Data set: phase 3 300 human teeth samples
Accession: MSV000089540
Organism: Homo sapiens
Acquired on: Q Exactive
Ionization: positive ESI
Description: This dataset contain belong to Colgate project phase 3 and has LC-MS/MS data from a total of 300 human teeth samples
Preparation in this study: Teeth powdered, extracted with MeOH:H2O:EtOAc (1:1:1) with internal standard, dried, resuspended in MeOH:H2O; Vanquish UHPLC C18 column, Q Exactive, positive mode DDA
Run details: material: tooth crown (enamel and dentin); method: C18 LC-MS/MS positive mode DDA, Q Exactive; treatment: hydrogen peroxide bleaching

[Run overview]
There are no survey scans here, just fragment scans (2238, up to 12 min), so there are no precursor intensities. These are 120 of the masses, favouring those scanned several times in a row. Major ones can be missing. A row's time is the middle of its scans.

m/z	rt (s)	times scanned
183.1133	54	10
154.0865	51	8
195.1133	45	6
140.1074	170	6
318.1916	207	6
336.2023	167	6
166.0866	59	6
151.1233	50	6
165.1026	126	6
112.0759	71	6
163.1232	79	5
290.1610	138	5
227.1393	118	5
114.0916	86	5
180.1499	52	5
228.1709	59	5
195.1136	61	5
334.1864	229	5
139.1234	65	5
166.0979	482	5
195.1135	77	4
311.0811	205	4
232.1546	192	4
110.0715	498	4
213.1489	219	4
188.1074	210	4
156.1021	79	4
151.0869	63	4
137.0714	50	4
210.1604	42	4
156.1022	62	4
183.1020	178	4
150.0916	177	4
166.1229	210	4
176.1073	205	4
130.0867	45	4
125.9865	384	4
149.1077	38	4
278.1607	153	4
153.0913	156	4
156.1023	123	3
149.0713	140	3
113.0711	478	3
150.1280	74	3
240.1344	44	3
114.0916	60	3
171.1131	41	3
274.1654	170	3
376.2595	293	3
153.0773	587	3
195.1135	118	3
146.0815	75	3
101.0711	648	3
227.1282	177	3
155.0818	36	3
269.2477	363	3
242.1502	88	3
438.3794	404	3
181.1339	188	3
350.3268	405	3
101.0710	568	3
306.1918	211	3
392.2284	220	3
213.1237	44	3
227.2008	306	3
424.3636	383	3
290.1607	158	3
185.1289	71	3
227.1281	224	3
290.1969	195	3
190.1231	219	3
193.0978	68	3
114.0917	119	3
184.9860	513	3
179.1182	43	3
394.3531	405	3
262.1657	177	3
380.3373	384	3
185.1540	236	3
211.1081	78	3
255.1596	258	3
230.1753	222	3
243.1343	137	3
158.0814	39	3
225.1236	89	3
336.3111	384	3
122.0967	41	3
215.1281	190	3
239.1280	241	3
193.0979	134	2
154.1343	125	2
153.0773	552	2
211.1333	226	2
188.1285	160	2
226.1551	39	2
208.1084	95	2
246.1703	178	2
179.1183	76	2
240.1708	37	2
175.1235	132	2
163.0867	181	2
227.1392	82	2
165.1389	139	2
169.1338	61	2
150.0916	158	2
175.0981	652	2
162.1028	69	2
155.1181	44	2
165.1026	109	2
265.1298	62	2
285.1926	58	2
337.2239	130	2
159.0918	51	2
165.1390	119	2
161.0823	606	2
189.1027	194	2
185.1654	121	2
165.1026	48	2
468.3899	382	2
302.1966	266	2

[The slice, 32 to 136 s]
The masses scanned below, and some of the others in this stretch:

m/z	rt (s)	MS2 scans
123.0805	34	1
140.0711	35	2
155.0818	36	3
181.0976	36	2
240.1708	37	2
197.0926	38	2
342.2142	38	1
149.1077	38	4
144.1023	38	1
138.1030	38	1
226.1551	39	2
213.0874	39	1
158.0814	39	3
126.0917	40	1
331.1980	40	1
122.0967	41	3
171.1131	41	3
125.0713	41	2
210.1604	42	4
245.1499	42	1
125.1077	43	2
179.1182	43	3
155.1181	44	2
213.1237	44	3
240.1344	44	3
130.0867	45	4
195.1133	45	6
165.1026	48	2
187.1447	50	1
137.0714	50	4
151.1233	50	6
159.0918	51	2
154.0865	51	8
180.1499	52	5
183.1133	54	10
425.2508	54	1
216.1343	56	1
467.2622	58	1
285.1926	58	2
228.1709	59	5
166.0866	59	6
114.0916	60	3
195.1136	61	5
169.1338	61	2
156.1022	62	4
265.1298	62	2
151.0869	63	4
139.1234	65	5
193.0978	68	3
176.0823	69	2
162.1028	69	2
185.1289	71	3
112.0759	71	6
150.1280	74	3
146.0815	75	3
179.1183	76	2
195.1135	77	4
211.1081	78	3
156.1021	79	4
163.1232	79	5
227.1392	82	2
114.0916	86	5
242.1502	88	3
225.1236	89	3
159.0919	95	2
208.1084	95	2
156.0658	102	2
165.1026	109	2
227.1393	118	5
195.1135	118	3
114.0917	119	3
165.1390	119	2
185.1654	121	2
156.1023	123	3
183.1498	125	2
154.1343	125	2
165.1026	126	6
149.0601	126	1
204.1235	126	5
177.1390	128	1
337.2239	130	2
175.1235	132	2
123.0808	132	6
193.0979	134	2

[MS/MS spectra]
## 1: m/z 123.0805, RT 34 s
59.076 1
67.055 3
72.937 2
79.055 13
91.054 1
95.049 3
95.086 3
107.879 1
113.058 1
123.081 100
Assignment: C8H11O+; most likely C8H10O as [M+H]+. No structure assigned.
Peak assignments: 67.055 C5H7+ (C3H4O lost); 79.055 C6H7+ (C2H4O lost); 91.054 C7H7+ (CH4O lost); 95.049 C6H7O+ (C2H4 lost); 95.086 C7H11+ (CO lost); 123.081 precursor

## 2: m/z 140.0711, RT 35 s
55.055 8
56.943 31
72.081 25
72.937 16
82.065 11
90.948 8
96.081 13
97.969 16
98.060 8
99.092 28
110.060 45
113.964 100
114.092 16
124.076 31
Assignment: Composition C7H10NO2+; not identified further. Another ion of the same compound would help confirm this. Much of the strong signal is not assigned to this ion.

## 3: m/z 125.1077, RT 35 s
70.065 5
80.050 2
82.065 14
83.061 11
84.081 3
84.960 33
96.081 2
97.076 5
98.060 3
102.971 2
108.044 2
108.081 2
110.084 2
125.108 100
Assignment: Best ion formula, uncertain: C7H13N2+.

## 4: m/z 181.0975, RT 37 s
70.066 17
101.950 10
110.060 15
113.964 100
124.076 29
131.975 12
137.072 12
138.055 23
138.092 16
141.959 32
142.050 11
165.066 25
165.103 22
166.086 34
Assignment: Composition C9H13N2O2+; not identified further. This scan alone may not settle the call.

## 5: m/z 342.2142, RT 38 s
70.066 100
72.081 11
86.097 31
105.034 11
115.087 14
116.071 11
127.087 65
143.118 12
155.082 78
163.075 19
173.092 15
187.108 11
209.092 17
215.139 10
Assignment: C15H28N5O4+; most likely C15H27N5O4 as [M+H]+. No structure assigned.
Peak assignments: 70.066 C4H8N+; 72.081 C4H10N+; 86.097 C5H12N+; 105.034 C7H5O+; 115.087 C5H11N2O+; 116.071 C5H10NO2+; 127.087 C6H11N2O+; 143.118 C7H15N2O+; 155.082 C7H11N2O2+; 163.075 C10H11O2+; 173.092 C7H13N2O3+; 187.108 C8H15N2O3+; 209.092 C10H13N2O3+; 215.139 C10H19N2O3+

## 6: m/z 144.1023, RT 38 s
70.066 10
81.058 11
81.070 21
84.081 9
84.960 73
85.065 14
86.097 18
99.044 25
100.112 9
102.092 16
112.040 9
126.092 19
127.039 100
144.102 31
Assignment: Composition C7H14NO2+; not identified further.

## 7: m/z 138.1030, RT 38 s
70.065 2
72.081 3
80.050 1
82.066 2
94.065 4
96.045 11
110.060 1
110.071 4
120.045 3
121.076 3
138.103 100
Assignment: C7H12N3+; most likely C7H11N3 as [M+H]+. No structure assigned.
Peak assignments: 70.065 C4H8N+ (C3H4N2 lost); 72.081 C4H10N+ (C3H2N2 lost); 80.050 C5H6N+ (C2H6N2 lost); 82.066 C5H8N+ (C2H4N2 lost); 94.065 C6H8N+ (CH4N2 lost); 110.071 C5H8N3+ (C2H4 lost); 121.076 C7H9N2+ (NH3 lost); 138.103 precursor

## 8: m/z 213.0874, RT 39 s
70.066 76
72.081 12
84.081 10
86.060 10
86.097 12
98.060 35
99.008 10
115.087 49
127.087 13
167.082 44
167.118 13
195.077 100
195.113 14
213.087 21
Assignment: Tentatively 4-oxo-4-[(2-oxopiperidin-3-yl)amino]but-2-enoic acid, O=C(O)C=CC(=O)NC1CCCNC1=O or a related isomer (C9H12N2O4, [M+H]+).
Structure candidates for C9H12N2O4 [M+H]+, most likely first: 0.20 4-oxo-4-[(2-oxopiperidin-3-yl)amino]but-2-enoic acid, O=C(O)C=CC(=O)NC1CCCNC1=O; 0.80 not listed
Peak assignments: 70.066 C4H8N+; 72.081 C4H10N+; 84.081 C5H10N+; 86.060 C4H8NO+; 98.060 C5H8NO+; 99.008 C4H3O3+; 115.087 C5H11N2O+ (C4H2O3 lost); 127.087 C6H11N2O+ (C3H2O3 lost); 167.082 C8H11N2O2+ (CH2O2 lost); 195.077 C9H11N2O3+ (H2O lost); 213.087 precursor

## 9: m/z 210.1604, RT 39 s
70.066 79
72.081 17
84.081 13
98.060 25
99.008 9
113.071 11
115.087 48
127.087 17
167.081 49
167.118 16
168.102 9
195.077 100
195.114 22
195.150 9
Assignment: Best ion formula, uncertain: C11H20N3O+. This scan alone may not settle the call.
Peak assignments: 70.066 C4H8N+; 72.081 C4H10N+; 84.081 C5H10N+; 98.060 C5H8NO+; 113.071 C5H9N2O+ (C6H11N lost); 115.087 C5H11N2O+ (C6H9N lost); 127.087 C6H11N2O+ (C5H9N lost); 167.118 C9H15N2O+ (C2H5N lost)

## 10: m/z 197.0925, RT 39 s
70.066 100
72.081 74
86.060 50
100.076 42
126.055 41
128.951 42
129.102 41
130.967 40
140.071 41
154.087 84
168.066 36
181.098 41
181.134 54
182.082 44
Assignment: Composition C9H13N2O3+; not identified further. This scan alone may not settle the call.
Peak assignments: 70.066 C4H8N+; 72.081 C4H10N+; 86.060 C4H8NO+; 100.076 C5H10NO+ (C4H3NO2 lost); 126.055 C6H8NO2+ (C3H5NO lost); 140.071 C7H10NO2+ (C2H3NO lost); 154.087 C8H12NO2+ (HNCO lost); 168.066 C8H10NO3+ (CH3N lost)

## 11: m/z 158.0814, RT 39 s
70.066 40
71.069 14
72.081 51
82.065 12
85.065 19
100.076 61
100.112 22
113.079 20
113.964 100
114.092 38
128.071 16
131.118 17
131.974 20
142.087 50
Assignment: C7H12NO3+; most likely C7H11NO3 as [M+H]+. No structure assigned.

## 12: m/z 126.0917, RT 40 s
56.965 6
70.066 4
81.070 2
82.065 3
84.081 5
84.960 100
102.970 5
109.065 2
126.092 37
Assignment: Composition C7H12NO+; not identified further. This scan alone may not settle the call. Much of the strong signal is not assigned to this ion.

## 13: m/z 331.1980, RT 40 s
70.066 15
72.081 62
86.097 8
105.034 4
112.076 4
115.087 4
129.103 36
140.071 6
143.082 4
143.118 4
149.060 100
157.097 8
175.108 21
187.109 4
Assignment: Best ion formula, uncertain: C14H27N4O5+.
Peak assignments: 70.066 C4H8N+; 72.081 C4H10N+; 86.097 C5H12N+; 112.076 C6H10NO+; 129.103 C6H13N2O+; 140.071 C7H10NO2+; 143.118 C7H15N2O+; 149.060 C9H9O2+; 157.097 C7H13N2O2+; 175.108 C7H15N2O3+

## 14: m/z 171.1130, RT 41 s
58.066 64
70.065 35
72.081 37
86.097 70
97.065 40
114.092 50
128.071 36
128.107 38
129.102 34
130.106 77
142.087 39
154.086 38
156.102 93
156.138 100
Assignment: C8H15N2O2+; most likely C8H14N2O2 as [M+H]+. No structure assigned.
Peak assignments: 58.066 C3H8N+; 70.065 C4H8N+; 72.081 C4H10N+ (C4H5NO2 lost); 86.097 C5H12N+ (C3H3NO2 lost); 97.065 C6H9O+ (C2H6N2O lost); 114.092 C6H12NO+ (C2H3NO lost); 128.071 C6H10NO2+ (C2H5N lost); 128.107 C7H14NO+ (HNCO lost); 129.102 C6H13N2O+ (C2H2O lost); 142.087 C7H12NO2+ (CH3N lost); 154.086 C8H12NO2+ (NH3 lost)

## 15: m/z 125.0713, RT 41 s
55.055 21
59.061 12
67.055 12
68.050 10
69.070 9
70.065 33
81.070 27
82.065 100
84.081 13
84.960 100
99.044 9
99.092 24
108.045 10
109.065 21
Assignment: Best ion formula, uncertain: C6H9N2O+.

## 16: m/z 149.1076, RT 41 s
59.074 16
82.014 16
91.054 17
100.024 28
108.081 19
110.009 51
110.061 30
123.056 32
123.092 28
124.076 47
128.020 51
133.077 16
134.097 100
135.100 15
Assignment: Composition C9H13N2+; not identified further. Much of the strong signal is not assigned to this ion.

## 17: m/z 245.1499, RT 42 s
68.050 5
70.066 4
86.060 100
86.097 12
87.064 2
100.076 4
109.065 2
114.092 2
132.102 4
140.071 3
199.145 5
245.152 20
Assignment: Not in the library, but it fragments like ValylIsoleucine (CCC(C)C(NC(=O)C(N)C(C)C)C(=O)O) offset by +13.9793 = +O -H2. (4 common, 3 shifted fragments) That gives C11H20N2O4 ([M+H]+). Suggests CH2 oxidized to a carbonyl. Treat the relationship as a lead only.
Peak assignments: 70.066 C4H8N+; 86.060 C4H8NO+; 86.097 C5H12N+; 100.076 C5H10NO+; 132.102 C6H14NO2+; 199.145 C10H19N2O2+ (CH2O2 lost); 245.152 precursor

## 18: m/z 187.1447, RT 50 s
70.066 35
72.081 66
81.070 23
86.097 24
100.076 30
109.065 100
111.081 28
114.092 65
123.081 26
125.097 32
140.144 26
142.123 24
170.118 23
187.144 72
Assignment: Best ion formula, uncertain: C9H19N2O2+.
Peak assignments: 70.066 C4H8N+; 72.081 C4H10N+; 81.070 C6H9+; 86.097 C5H12N+; 100.076 C5H10NO+ (C4H9NO lost); 109.065 C7H9O+; 111.081 C7H11O+ (C2H8N2O lost); 114.092 C6H12NO+ (C3H7NO lost); 123.081 C8H11O+; 125.097 C8H13O+ (CH6N2O lost); 142.123 C8H16NO+ (CH3NO lost); 170.118 C9H16NO2+ (NH3 lost); 187.144 precursor

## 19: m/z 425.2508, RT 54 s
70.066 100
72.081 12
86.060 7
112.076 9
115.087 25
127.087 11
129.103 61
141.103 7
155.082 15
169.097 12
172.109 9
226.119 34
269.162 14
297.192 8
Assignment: C19H33N6O5+; most likely C19H32N6O5 as [M+H]+. No structure assigned.
Peak assignments: 70.066 C4H8N+; 72.081 C4H10N+; 86.060 C4H8NO+; 112.076 C6H10NO+; 115.087 C5H11N2O+; 127.087 C6H11N2O+; 129.103 C6H13N2O+; 141.103 C7H13N2O+; 155.082 C7H11N2O2+; 169.097 C8H13N2O2+; 172.109 C7H14N3O2+; 226.119 C10H16N3O3+; 269.162 C12H21N4O3+; 297.192 C14H25N4O3+

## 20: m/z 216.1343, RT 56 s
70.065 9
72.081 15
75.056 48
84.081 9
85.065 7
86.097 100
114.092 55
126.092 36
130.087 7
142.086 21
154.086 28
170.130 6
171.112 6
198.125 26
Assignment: C9H18N3O3+; most likely C9H17N3O3 as [M+H]+. No structure assigned. Class: Carboxylic acids and derivatives.
Structure candidates for C9H17N3O3 [M+H]+, most likely first: 0.07 N-(2-amino-2-oxoethyl)-2-formamido-4-methylpentanamide, CC(C)CC(NC=O)C(=O)NCC(N)=O; 0.06 CCC(C)C(NC=O)C(=O)NCC(N)=O (in silico); 0.87 not listed
Peak assignments: 70.065 C4H8N+; 72.081 C4H10N+; 75.056 C2H7N2O+; 84.081 C5H10N+; 85.065 C5H9O+; 86.097 C5H12N+; 114.092 C6H12NO+; 126.092 C7H12NO+ (C2H6N2O2 lost); 130.087 C6H12NO2+ (C3H6N2O lost); 142.086 C7H12NO2+ (C2H6N2O lost); 154.086 C8H12NO2+ (CH6N2O lost); 170.130 C8H16N3O+ (CH2O2 lost); 171.112 C8H15N2O2+ (CH3NO lost)

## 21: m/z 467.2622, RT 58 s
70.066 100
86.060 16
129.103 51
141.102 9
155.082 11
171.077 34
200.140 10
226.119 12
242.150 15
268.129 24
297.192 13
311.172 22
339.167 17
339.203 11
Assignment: C21H35N6O6+; most likely C21H34N6O6 as [M+H]+. No structure assigned.
Peak assignments: 70.066 C4H8N+; 86.060 C4H8NO+; 129.103 C6H13N2O+; 141.102 C7H13N2O+; 155.082 C7H11N2O2+; 171.077 C7H11N2O3+; 200.140 C9H18N3O2+; 226.119 C10H16N3O3+; 242.150 C11H20N3O3+; 297.192 C14H25N4O3+; 311.172 C14H23N4O4+; 339.167 C15H23N4O5+; 339.203 C16H27N4O4+

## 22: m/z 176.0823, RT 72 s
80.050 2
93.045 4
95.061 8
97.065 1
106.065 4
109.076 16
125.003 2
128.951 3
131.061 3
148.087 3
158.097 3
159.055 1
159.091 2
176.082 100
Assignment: Composition C9H10N3O+; not identified further.
Peak assignments: 80.050 C5H6N+ (C4H4N2O lost); 93.045 C5H5N2+ (C4H5NO lost); 95.061 C5H7N2+ (C4H3NO lost); 106.065 C7H8N+ (C2H2N2O lost); 109.076 C6H9N2+ (C3HNO lost); 131.061 C8H7N2+ (CH3NO lost); 148.087 C8H10N3+ (CO lost); 159.055 C9H7N2O+ (NH3 lost); 176.082 precursor

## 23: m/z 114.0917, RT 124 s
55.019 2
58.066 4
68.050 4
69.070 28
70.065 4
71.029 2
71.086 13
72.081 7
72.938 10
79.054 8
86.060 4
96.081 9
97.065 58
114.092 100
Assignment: Composition C6H12NO+; not identified further.
Peak assignments: 55.019 C3H3O+ (C3H9N lost); 58.066 C3H8N+ (C3H4O lost); 68.050 C4H6N+ (C2H6O lost); 69.070 C5H9+ (CH3NO lost); 70.065 C4H8N+ (C2H4O lost); 71.086 C5H11+ (HNCO lost); 72.081 C4H10N+ (C2H2O lost); 79.054 C6H7+ (H2O + NH3 lost); 86.060 C4H8NO+ (C2H4 lost); 96.081 C6H10N+ (H2O lost); 97.065 C6H9O+ (NH3 lost); 114.092 precursor

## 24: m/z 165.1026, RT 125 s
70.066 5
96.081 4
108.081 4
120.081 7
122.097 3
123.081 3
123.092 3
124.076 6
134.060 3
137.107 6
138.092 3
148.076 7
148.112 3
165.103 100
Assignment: Best ion formula, uncertain: C9H13N2O+.
Peak assignments: 70.066 C4H8N+ (C5H5NO lost); 96.081 C6H10N+ (C3H3NO lost); 108.081 C7H10N+ (C2H3NO lost); 120.081 C8H10N+ (CH3NO lost); 122.097 C8H12N+ (HNCO lost); 123.081 C8H11O+ (CH2N2 lost); 123.092 C7H11N2+ (C2H2O lost); 124.076 C7H10NO+ (C2H3N lost); 134.060 C8H8NO+ (CH5N lost); 137.107 C8H13N2+ (CO lost); 138.092 C8H12NO+ (HCN lost); 148.076 C9H10NO+ (NH3 lost); 165.103 precursor

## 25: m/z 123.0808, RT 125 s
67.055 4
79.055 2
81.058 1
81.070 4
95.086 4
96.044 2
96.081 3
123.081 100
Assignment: C8H11O+; most likely C8H10O as [M+H]+. No structure assigned.
Peak assignments: 67.055 C5H7+ (C3H4O lost); 79.055 C6H7+ (C2H4O lost); 81.070 C6H9+ (C2H2O lost); 95.086 C7H11+ (CO lost); 123.081 precursor

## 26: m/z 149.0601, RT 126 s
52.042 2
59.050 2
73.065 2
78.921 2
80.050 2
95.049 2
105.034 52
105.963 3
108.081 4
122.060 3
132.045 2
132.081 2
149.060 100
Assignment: C9H9O2+; most likely C9H8O2 as [M+H]+. No structure assigned.
Structure candidates for C9H8O2 [M+H]+, most likely first: 0.22 Cinnamic acid, O=C(O)C=Cc1ccccc1; 0.14 Vinyl benzoate, C=COC(=O)c1ccccc1; 0.64 not listed
Peak assignments: 95.049 C6H7O+ (C3H2O lost); 105.034 C7H5O+ (C2H4O lost); 149.060 precursor

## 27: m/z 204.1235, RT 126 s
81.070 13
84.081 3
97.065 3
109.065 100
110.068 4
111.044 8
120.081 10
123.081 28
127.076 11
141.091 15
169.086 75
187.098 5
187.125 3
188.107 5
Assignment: Composition C9H18NO4+; not identified further. Class: Lactones.
Peak assignments: 81.070 C6H9+; 109.065 C7H9O+; 111.044 C6H7O2+; 123.081 C8H11O+; 127.076 C7H11O2+ (C2H7NO2 lost); 141.091 C8H13O2+ (CH5NO2 lost); 169.086 C9H13O3+ (H2O + NH3 lost); 187.098 C9H15O4+ (NH3 lost)

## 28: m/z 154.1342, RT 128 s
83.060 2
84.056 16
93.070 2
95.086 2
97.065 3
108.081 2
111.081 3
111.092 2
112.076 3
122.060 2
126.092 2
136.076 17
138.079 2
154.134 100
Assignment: Best ion formula, uncertain: C8H16N3+.

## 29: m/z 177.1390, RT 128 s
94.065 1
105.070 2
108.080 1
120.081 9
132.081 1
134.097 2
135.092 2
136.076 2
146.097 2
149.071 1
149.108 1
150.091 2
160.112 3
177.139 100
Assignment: C11H17N2+; most likely C11H16N2 as [M+H]+. No structure assigned.
Peak assignments: 94.065 C6H8N+ (C5H9N lost); 105.070 C8H9+ (C3H8N2 lost); 108.080 C7H10N+ (C4H7N lost); 120.081 C8H10N+ (C3H7N lost); 132.081 C9H10N+ (C2H7N lost); 134.097 C9H12N+ (C2H5N lost); 135.092 C8H11N2+ (C3H6 lost); 146.097 C10H12N+ (CH5N lost); 149.108 C9H13N2+ (C2H4 lost); 160.112 C11H14N+ (NH3 lost); 177.139 precursor

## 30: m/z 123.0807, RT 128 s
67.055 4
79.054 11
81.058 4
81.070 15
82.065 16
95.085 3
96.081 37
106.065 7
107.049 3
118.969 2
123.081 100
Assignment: C8H11O+; most likely C8H10O as [M+H]+. No structure assigned.

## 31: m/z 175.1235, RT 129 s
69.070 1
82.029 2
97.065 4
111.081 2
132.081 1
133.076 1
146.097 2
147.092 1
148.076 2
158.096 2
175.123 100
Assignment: Composition C11H15N2+; not identified further. This scan alone may not settle the call.

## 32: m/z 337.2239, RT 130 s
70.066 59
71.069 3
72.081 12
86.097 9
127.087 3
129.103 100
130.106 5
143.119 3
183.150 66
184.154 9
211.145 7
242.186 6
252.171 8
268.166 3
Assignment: Best ion formula, uncertain: C17H29N4O3+. Another ion of the same compound would help confirm this.
Peak assignments: 70.066 C4H8N+; 72.081 C4H10N+; 86.097 C5H12N+; 129.103 C6H13N2O+; 183.150 C10H19N2O+; 211.145 C11H19N2O2+; 242.186 C12H24N3O2+ (C5H5NO lost); 252.171 C13H22N3O2+ (C4H7NO lost)

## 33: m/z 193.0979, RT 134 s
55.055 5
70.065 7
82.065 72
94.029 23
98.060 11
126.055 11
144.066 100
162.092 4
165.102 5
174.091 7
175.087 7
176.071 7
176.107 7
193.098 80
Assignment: Best ion formula, uncertain: C10H13N2O2+.
Peak assignments: 55.055 C4H7+; 70.065 C4H8N+; 82.065 C5H8N+; 94.029 C5H4NO+ (C5H9NO lost); 98.060 C5H8NO+ (C5H5NO lost); 126.055 C6H8NO2+ (C4H5N lost); 165.102 C9H13N2O+ (CO lost); 175.087 C10H11N2O+ (H2O lost); 176.071 C10H10NO2+ (NH3 lost); 193.098 precursor

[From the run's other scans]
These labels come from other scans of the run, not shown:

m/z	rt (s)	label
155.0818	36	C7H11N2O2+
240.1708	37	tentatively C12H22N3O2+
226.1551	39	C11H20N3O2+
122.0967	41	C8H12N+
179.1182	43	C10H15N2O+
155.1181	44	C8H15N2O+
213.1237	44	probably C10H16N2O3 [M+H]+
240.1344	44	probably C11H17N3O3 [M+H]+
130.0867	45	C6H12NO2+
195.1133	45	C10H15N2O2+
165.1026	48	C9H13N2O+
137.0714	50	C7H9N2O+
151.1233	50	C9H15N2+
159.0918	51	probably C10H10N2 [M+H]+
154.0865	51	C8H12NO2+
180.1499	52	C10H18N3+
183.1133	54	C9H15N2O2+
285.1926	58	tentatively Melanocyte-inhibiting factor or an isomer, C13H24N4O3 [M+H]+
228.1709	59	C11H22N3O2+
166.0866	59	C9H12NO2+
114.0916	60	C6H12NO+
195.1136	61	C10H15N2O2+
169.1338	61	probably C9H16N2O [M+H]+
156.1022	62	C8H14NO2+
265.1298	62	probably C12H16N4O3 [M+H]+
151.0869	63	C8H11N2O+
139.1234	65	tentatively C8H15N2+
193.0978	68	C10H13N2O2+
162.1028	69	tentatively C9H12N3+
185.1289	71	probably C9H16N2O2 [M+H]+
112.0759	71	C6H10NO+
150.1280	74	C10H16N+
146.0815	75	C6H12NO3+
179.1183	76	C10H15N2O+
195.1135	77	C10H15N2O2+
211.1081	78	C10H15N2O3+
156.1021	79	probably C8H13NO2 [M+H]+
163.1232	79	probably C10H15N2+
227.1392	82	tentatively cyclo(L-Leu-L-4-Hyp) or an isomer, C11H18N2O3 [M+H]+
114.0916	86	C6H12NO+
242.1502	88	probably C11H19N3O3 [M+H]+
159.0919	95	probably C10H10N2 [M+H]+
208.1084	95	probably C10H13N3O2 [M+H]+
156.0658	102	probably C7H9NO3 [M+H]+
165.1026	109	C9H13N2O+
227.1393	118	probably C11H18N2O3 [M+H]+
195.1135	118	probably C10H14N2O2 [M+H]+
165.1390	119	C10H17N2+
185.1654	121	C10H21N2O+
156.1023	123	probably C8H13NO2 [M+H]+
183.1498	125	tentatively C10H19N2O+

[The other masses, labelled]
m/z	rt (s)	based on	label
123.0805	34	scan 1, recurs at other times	probably C8H10O [M+H]+ (perhaps background, or a peak's tail)
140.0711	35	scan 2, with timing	probably [M+H-H2O]+ of the molecule that gives 158.0814 (C7H11NO3)
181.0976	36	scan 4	probably C9H13N2O2+
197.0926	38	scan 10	probably C9H13N2O3+
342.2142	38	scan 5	probably C15H27N5O4 [M+H]+
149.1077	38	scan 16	probably C9H13N2+ (the spectrum may be mixed)
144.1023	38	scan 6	probably C7H14NO2+
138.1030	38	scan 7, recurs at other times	probably C7H11N3 [M+H]+ (perhaps background, or a peak's tail)
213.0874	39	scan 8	tentatively 4-oxo-4-[(2-oxopiperidin-3-yl)amino]but-2-enoic acid or an isomer, C9H12N2O4 [M+H]+
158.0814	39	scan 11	probably C7H11NO3 [M+H]+
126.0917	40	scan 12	probably C7H12NO+ (the spectrum may be mixed)
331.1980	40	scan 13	tentatively C14H27N4O5+
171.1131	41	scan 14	probably C8H14N2O2 [M+H]+
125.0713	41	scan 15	tentatively C6H9N2O+
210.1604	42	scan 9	tentatively C11H20N3O+
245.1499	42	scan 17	probably C11H20N2O4 [M+H]+
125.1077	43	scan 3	tentatively C7H13N2+
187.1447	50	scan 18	tentatively C9H19N2O2+
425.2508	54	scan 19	probably C19H32N6O5 [M+H]+
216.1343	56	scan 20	probably C9H17N3O3 [M+H]+
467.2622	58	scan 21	probably C21H34N6O6 [M+H]+
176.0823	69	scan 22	C9H10N3O+
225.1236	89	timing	probably [M+H-NH3]+ of the molecule that gives 242.1502 (C11H19N3O3)
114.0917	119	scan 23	C6H12NO+
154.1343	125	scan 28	tentatively C8H16N3+
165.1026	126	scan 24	tentatively C9H13N2O+
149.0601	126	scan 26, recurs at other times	probably C9H8O2 [M+H]+ (perhaps background, or a peak's tail)
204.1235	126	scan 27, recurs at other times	C9H18NO4+ (perhaps background, or a peak's tail)
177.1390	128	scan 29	probably C11H16N2 [M+H]+
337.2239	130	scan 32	tentatively C17H29N4O3+
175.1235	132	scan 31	probably C11H15N2+
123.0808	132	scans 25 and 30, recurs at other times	probably C8H10O [M+H]+ (perhaps background, or a peak's tail)
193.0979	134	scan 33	tentatively C10H13N2O2+

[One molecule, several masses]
- At 39 s, 2 masses probably come from one molecule, C7H11NO3: 158.0814 [M+H]+ and 140.0711 [M+H-H2O]+.
- At 88 s, 2 masses probably come from one molecule, C11H19N3O3: 242.1502 [M+H]+ and 225.1236 [M+H-NH3]+.